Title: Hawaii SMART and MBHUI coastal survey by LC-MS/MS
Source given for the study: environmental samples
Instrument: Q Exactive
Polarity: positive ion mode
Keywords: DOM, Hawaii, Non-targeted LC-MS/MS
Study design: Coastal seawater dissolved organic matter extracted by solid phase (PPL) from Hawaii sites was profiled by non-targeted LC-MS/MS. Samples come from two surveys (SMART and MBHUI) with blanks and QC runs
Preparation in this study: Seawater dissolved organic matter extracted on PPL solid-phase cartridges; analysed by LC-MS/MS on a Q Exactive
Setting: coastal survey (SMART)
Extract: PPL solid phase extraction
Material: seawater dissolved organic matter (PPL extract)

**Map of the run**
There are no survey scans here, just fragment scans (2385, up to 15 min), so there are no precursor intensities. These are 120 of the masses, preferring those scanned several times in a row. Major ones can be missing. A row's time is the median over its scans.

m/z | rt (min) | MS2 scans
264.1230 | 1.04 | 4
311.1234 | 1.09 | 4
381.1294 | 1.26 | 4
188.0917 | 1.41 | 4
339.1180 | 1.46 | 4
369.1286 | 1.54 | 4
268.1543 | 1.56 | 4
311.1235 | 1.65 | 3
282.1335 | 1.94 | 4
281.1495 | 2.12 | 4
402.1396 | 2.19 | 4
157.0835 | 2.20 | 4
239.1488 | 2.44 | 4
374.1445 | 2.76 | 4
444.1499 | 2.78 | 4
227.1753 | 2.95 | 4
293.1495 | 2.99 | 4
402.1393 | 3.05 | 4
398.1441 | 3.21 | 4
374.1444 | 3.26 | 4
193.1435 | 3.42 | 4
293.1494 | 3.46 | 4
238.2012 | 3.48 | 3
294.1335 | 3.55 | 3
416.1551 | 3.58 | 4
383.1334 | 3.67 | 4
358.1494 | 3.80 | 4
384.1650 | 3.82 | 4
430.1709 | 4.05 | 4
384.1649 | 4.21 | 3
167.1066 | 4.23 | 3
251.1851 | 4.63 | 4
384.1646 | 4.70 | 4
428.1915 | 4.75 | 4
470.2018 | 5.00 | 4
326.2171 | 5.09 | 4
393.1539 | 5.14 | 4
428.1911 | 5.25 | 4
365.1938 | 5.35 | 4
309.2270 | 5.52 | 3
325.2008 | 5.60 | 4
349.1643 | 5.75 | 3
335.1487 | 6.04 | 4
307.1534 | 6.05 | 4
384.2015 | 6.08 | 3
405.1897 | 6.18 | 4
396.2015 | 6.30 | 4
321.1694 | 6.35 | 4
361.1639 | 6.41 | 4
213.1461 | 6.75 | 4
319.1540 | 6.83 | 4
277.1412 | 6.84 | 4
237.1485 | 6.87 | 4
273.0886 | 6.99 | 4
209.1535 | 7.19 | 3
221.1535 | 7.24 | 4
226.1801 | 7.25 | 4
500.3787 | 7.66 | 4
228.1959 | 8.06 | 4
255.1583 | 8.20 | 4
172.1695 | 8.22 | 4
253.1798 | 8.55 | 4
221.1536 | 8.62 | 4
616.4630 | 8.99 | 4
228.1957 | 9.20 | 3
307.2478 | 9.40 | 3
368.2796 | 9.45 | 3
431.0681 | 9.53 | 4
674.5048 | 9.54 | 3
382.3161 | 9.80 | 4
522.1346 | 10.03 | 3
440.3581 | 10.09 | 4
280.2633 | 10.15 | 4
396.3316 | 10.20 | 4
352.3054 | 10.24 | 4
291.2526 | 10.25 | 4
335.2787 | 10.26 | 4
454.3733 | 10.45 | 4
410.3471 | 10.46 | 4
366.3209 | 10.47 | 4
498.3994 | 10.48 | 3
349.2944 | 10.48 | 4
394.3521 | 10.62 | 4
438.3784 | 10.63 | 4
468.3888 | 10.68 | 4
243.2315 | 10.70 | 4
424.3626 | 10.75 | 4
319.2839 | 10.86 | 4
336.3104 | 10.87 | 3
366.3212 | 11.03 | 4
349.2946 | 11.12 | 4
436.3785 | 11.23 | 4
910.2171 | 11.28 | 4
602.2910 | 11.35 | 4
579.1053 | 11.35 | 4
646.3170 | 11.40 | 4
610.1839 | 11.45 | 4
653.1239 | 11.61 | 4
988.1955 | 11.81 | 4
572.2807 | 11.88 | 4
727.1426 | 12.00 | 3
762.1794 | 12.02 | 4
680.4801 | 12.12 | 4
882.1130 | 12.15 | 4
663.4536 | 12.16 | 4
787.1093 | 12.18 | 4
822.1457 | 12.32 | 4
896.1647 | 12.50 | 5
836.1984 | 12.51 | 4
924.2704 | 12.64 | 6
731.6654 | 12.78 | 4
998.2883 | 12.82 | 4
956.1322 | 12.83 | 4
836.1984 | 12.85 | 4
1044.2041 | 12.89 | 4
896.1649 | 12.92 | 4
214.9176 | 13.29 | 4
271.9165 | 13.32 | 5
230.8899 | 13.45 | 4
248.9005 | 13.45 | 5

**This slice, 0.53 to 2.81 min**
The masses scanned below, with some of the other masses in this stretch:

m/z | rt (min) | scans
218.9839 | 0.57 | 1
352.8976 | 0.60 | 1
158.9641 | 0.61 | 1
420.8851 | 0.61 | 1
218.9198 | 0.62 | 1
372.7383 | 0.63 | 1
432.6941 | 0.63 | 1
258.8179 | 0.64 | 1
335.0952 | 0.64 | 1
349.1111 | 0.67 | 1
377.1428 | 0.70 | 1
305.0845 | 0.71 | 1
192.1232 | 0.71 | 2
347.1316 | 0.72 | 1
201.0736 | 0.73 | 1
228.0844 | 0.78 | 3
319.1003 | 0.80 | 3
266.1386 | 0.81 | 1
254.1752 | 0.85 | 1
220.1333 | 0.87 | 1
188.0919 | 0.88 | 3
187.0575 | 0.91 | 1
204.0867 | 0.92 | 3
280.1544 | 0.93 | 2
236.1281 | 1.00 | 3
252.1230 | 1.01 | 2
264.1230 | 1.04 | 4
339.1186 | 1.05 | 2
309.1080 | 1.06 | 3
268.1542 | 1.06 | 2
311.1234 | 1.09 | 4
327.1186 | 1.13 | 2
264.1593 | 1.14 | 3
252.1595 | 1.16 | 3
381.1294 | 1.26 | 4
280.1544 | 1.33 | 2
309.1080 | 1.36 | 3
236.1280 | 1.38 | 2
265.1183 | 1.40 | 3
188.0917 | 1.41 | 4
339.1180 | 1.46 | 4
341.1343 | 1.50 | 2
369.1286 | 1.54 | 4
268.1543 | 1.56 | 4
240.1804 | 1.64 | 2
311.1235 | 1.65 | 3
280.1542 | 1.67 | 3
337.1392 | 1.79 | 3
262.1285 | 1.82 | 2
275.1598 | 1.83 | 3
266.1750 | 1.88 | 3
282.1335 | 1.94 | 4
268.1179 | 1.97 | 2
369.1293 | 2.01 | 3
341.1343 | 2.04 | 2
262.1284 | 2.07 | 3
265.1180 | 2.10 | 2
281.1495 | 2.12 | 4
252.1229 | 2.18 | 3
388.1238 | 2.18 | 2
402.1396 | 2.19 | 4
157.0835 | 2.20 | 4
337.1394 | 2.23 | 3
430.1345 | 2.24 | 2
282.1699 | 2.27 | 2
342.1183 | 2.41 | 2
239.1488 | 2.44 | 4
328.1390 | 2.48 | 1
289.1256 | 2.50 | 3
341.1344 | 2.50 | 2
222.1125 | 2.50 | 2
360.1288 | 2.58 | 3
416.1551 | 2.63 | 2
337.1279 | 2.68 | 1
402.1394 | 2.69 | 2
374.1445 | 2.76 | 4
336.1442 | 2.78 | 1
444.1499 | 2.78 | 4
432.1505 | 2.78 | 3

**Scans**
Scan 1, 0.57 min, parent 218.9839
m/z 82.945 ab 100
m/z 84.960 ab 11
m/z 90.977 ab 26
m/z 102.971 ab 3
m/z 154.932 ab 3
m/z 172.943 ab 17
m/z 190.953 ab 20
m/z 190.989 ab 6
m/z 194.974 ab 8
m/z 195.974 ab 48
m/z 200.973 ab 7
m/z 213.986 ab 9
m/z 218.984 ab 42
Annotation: Reads as inorganic or metal-containing ion. Estimated probability 0.80.

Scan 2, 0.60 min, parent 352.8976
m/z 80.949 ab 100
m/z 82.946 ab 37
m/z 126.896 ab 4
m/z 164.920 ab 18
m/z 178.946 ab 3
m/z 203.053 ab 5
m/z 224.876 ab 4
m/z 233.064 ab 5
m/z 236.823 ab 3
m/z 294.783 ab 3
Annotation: Reads as inorganic or metal-containing ion. Estimated probability 0.80.

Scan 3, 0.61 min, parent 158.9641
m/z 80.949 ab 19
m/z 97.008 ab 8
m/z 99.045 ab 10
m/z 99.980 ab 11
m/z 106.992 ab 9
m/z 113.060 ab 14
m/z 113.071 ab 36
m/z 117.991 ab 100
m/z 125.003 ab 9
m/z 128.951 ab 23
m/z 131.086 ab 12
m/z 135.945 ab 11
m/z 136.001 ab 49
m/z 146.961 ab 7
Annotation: Reads as salt cluster ion. A better scan would help confirm this. Estimated probability 0.76.

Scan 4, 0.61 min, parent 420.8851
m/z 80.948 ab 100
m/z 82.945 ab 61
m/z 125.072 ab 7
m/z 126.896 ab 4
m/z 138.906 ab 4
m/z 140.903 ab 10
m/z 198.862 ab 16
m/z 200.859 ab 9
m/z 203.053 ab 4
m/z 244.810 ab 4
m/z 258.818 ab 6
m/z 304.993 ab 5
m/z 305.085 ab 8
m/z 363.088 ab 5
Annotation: Reads as inorganic or metal-containing ion. Estimated probability 0.80.

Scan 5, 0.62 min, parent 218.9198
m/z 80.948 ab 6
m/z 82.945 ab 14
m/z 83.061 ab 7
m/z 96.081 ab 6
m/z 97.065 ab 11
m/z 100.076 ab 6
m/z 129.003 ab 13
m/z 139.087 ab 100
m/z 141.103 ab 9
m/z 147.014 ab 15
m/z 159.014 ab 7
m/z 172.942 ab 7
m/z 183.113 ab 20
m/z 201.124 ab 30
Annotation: Reads as inorganic or metal-containing ion. A better scan would help confirm this. Estimated probability 0.78.

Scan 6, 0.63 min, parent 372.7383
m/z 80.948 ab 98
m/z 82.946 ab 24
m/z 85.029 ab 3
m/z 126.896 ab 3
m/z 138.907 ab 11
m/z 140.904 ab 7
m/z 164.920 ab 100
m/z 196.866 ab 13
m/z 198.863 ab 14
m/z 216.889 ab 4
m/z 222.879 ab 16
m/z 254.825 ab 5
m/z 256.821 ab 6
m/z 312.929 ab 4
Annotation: Reads as inorganic or metal-containing ion. Estimated probability 0.80.

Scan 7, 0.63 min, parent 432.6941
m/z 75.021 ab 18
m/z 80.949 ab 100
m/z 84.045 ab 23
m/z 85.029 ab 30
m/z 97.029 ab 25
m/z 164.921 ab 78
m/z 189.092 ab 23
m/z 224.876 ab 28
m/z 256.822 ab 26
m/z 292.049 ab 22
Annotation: Reads as inorganic or metal-containing ion. A better scan would help confirm this. Estimated probability 0.72.

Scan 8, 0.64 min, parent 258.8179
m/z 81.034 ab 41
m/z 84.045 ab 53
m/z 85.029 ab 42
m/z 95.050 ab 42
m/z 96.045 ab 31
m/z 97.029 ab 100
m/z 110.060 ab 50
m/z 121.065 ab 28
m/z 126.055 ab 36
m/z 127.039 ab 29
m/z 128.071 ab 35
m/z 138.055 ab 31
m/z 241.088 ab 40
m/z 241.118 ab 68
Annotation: Reads as inorganic or metal-containing ion. A better scan would help confirm this. Estimated probability 0.78.

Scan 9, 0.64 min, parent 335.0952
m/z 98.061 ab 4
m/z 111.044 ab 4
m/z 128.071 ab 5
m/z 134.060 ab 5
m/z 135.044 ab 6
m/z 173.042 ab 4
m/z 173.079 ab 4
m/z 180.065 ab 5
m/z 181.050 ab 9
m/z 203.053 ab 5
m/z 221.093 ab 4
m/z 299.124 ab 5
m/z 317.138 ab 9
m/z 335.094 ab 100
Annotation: Likely calcium adduct ion: CaC11H23N2O5S+. Estimated probability 0.55.

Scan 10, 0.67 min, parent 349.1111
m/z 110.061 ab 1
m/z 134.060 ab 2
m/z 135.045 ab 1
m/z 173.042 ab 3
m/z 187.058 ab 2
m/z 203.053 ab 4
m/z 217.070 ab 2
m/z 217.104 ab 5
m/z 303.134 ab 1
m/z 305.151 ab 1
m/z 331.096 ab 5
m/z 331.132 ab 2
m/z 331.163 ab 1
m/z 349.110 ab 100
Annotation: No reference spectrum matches. Formula: undetermined. Losses from the precursor: C5H8O4 to 217.070, C6H10O4 to 203.053, C6H10O5 to 187.058. Small ions: 110.061 C6H8NO+.

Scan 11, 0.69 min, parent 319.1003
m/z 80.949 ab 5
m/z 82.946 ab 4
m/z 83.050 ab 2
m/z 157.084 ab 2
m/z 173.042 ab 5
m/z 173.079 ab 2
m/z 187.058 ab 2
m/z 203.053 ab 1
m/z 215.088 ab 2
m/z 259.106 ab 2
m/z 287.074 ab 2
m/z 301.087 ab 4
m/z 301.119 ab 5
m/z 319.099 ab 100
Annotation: Ion formula probably C11H20NaO9+.

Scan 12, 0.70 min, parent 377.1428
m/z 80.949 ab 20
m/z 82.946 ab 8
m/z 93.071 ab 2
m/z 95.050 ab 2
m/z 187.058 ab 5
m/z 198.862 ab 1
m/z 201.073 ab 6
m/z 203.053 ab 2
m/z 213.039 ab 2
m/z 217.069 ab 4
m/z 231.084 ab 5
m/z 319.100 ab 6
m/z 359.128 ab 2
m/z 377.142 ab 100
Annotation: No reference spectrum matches. Formula: undetermined. Small ions: 95.050 C6H7O+.

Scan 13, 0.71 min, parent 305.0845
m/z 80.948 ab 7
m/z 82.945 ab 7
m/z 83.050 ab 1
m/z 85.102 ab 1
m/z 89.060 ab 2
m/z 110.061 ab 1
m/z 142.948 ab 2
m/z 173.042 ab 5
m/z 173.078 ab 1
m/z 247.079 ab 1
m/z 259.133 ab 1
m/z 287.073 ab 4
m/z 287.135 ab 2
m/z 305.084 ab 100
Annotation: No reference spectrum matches. Formula: undetermined. Losses from the precursor: C5H8O4 to 173.042. Small ions: 110.061 C6H8NO+, 89.060 C4H9O2+, 85.102 C6H13+, 83.050 C5H7O+.

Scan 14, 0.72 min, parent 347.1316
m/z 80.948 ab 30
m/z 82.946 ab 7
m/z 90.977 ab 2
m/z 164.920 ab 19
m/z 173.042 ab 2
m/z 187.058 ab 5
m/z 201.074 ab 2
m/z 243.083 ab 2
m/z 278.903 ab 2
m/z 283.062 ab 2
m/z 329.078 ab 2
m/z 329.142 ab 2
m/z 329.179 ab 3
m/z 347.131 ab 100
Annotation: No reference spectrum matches. Formula: undetermined.

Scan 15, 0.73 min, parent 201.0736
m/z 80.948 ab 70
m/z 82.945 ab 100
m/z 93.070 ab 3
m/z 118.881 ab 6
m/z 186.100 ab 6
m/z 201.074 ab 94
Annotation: Ion formula probably C7H14NaO5+. This spectrum alone may not be enough to confirm it. Much of the strong signal is not assigned to this ion.

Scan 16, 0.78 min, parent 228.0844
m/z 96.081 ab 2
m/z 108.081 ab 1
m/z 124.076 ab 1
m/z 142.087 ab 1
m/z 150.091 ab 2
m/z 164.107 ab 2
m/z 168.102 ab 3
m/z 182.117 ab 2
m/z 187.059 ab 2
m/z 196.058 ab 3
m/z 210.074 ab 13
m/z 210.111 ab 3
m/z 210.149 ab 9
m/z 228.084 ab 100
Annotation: C8H15NNaO5+; most likely C8H15NO5 as [M+Na]+. No structure assigned.

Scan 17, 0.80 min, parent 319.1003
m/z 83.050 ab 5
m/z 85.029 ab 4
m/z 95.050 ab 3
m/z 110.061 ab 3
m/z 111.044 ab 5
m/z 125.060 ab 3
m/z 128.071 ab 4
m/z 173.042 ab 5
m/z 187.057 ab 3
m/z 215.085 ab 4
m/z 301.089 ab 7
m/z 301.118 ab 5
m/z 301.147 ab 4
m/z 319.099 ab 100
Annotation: Ion formula probably C11H20NaO9+. A better scan would help confirm this.

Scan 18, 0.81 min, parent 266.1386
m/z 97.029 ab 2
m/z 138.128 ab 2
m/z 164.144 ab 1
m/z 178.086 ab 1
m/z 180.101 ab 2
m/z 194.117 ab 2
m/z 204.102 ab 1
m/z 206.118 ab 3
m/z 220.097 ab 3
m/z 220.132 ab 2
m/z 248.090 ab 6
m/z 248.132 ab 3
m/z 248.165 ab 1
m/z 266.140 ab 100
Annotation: Composition C14H20NO4+; not identified further. Estimated probability 1.00.
Annotated peaks: 97.029 = C5H5O2+ | 138.128 = C9H16N+ | 164.144 = C11H18N+ | 178.086 = C10H12NO2+ (C4H8O2 lost) | 194.117 = C11H16NO2+ (C3H4O2 lost) | 204.102 = C12H14NO2+ (C2H6O2 lost) | 206.118 = C12H16NO2+ (C2H4O2 lost) | 220.097 = C12H14NO3+ (C2H6O lost) | 266.140 = C14H20NO4+ precursor

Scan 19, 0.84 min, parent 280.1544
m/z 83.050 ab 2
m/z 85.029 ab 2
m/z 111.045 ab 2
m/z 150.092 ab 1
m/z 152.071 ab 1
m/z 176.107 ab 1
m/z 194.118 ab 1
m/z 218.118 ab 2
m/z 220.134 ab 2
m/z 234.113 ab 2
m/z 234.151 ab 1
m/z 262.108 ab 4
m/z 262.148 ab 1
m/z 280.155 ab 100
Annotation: Composition C15H22NO4+; not identified further. A better scan would help confirm this. Estimated probability 0.93.
Annotated peaks: 83.050 = C5H7O+ | 85.029 = C4H5O2+ | 111.045 = C6H7O2+ | 150.092 = C9H12NO+ | 152.071 = C8H10NO2+ | 176.107 = C11H14NO+ | 194.118 = C11H16NO2+ (C4H6O2 lost) | 218.118 = C13H16NO2+ (C2H6O2 lost) | 220.134 = C13H18NO2+ (C2H4O2 lost) | 234.113 = C13H16NO3+ (C2H6O lost) | 234.151 = C14H20NO2+ (CH2O2 lost) | 280.155 = C15H22NO4+ precursor

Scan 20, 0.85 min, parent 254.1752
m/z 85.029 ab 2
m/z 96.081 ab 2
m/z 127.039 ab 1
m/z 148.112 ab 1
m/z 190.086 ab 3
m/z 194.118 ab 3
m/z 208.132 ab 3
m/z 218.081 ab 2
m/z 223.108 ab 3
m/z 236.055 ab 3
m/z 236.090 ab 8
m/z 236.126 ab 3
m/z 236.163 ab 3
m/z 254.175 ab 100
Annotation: Composition C14H24NO3+; not identified further. This ion alone may not settle the call.

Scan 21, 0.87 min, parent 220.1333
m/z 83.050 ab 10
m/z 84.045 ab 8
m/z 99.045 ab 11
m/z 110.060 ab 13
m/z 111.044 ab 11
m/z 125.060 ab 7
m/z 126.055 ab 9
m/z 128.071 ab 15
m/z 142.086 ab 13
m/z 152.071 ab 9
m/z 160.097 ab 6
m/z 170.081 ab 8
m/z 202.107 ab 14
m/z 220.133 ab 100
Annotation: C13H18NO2+; most likely C13H17NO2 as [M+H]+. No structure assigned. Estimated probability 0.77.
Annotated peaks: 83.050 = C5H7O+ | 84.045 = C4H6NO+ | 99.045 = C5H7O2+ | 110.060 = C6H8NO+ | 111.044 = C6H7O2+ | 125.060 = C7H9O2+ (C6H9N lost) | 126.055 = C6H8NO2+ (C7H10 lost) | 128.071 = C6H10NO2+ (C7H8 lost) | 142.086 = C7H12NO2+ (C6H6 lost) | 152.071 = C8H10NO2+ (C5H8 lost) | 220.133 = C13H18NO2+ precursor

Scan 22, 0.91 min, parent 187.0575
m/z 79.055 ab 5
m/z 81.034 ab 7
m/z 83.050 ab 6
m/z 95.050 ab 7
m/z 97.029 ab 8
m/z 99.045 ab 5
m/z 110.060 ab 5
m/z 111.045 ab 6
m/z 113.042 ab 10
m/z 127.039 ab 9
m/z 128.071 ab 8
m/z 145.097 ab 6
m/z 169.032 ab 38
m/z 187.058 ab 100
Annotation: Ion formula probably C6H12NaO5+. A better scan would help confirm this.

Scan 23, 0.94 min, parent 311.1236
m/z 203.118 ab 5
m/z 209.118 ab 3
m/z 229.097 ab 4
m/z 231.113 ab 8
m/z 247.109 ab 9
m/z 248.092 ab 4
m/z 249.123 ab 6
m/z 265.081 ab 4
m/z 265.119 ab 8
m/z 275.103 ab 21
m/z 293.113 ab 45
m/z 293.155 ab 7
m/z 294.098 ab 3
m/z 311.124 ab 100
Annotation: C14H19N2O6+; most likely C14H18N2O6 as [M+H]+. No structure assigned.

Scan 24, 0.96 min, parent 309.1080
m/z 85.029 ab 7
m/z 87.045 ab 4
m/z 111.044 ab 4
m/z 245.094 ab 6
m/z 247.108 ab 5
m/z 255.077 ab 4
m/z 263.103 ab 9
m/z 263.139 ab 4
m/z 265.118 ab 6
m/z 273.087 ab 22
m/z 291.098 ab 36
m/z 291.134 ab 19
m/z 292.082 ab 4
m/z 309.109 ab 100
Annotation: C14H17N2O6+; most likely C14H16N2O6 as [M+H]+. No structure assigned. Estimated probability 0.85.
Annotated peaks: 85.029 = C4H5O2+ | 87.045 = C4H7O2+ | 111.044 = C6H7O2+ | 245.094 = C13H13N2O3+ (CH2O2 + H2O lost) | 247.108 = C13H15N2O3+ (CH2O3 lost) | 255.077 = C14H11N2O3+ (3 H2O lost) | 263.103 = C13H15N2O4+ (CH2O2 lost) | 273.087 = C14H13N2O4+ (2 H2O lost) | 291.098 = C14H15N2O5+ (H2O lost) | 292.082 = C14H14NO6+ (NH3 lost) | 309.109 = C14H17N2O6+ precursor

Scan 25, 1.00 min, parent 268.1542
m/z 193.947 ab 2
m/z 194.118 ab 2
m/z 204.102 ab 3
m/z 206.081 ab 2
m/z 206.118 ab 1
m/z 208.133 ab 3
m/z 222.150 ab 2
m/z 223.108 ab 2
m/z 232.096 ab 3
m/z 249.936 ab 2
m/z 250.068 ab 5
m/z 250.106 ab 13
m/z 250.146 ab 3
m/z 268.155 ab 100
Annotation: Composition C14H22NO4+; not identified further.

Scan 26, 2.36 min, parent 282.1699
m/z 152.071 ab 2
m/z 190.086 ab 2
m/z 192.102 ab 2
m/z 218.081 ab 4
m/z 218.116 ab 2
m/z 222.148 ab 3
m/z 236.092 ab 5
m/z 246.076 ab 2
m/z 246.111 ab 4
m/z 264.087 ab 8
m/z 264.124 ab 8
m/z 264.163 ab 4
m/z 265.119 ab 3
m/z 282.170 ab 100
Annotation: C15H24NO4+; most likely C15H23NO4 as [M+H]+. No structure assigned.

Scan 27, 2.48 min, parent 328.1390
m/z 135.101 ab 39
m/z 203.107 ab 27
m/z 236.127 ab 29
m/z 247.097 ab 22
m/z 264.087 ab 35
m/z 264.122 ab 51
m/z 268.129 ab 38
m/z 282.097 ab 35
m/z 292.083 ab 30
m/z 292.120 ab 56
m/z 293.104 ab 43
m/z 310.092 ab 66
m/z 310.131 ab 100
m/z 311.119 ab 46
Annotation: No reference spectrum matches. Formula: undetermined. Losses from the precursor: H2O + NH3 to 293.104, 2 H2O to 292.120. Small ions: 135.101 C6H15O3+.

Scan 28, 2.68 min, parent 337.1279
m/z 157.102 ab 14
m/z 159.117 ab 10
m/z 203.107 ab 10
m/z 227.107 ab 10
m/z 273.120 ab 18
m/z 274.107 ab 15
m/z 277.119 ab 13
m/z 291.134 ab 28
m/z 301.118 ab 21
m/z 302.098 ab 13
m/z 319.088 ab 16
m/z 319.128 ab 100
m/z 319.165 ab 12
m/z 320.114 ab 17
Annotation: Ion formula probably C17H21O7+. This spectrum alone may not be enough to confirm it.

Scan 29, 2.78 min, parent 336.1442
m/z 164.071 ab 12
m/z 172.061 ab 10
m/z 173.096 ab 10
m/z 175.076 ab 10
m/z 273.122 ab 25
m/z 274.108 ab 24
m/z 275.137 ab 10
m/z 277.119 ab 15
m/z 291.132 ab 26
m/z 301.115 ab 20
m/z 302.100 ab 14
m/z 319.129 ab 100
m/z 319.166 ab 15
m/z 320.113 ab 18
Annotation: Reads as metal adduct ion. Estimated probability 0.55.

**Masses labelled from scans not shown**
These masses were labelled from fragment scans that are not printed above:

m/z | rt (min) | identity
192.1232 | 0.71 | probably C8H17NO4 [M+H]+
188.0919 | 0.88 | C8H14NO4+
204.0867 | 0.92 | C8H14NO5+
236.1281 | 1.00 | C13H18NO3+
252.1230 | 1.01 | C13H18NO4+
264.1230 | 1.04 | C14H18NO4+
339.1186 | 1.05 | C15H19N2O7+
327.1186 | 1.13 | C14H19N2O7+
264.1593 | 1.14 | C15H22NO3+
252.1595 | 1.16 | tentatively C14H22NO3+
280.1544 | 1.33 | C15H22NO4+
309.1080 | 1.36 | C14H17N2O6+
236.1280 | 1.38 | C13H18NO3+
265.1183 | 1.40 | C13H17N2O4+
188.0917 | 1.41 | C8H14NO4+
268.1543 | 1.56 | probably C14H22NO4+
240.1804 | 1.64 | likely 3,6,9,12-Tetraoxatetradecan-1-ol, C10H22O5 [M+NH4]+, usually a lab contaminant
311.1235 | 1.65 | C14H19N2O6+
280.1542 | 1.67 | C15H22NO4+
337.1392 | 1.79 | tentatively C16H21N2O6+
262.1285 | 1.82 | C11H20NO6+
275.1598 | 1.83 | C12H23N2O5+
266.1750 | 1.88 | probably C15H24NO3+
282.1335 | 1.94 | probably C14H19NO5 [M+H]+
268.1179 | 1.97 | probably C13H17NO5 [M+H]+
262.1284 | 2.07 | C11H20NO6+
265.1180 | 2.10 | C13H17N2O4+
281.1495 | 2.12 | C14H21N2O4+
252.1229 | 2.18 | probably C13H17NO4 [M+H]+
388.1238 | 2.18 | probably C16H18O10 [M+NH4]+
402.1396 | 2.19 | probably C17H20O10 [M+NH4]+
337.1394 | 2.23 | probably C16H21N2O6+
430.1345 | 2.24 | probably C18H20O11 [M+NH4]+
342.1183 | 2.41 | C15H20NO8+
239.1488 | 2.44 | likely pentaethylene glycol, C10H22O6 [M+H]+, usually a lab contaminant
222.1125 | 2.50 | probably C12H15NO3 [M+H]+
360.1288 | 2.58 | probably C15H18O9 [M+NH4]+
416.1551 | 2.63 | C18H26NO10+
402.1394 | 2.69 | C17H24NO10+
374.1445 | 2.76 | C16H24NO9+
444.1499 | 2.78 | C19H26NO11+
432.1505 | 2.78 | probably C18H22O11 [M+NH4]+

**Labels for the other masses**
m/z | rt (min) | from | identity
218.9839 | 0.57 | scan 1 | probably an inorganic or metal-containing ion
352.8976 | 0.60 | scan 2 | probably an inorganic or metal-containing ion
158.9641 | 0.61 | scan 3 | probably a salt cluster ion
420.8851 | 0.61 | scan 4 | probably an inorganic or metal-containing ion
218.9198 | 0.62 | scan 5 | probably an inorganic or metal-containing ion
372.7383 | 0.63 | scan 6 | probably an inorganic or metal-containing ion
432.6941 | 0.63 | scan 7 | probably an inorganic or metal-containing ion
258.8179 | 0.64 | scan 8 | probably an inorganic or metal-containing ion
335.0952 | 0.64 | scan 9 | probably a calcium adduct ion
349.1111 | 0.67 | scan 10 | not assigned
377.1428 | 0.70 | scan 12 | not assigned
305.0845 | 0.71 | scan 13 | not assigned
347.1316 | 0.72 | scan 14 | not assigned
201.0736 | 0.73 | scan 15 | tentatively C7H14NaO5+ (the spectrum may be mixed)
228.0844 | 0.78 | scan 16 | probably C8H15NO5 [M+Na]+
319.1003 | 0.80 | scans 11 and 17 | tentatively C11H20NaO9+
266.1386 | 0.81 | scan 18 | C14H20NO4+
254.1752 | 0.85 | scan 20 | probably C14H24NO3+
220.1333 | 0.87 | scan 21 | probably C13H17NO2 [M+H]+
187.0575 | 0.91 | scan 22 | tentatively C6H12NaO5+
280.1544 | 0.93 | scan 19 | probably C15H22NO4+
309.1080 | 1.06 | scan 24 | probably C14H16N2O6 [M+H]+
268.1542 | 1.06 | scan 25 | probably C14H22NO4+
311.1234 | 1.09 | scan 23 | probably C14H18N2O6 [M+H]+
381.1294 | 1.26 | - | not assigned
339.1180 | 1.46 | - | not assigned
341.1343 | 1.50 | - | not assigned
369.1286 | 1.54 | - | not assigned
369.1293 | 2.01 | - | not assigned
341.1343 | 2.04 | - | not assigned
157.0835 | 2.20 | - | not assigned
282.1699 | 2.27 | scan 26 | probably C15H23NO4 [M+H]+
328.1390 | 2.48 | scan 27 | not assigned
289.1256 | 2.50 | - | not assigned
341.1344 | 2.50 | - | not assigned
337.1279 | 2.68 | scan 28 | tentatively C17H21O7+
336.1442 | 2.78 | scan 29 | probably a metal adduct ion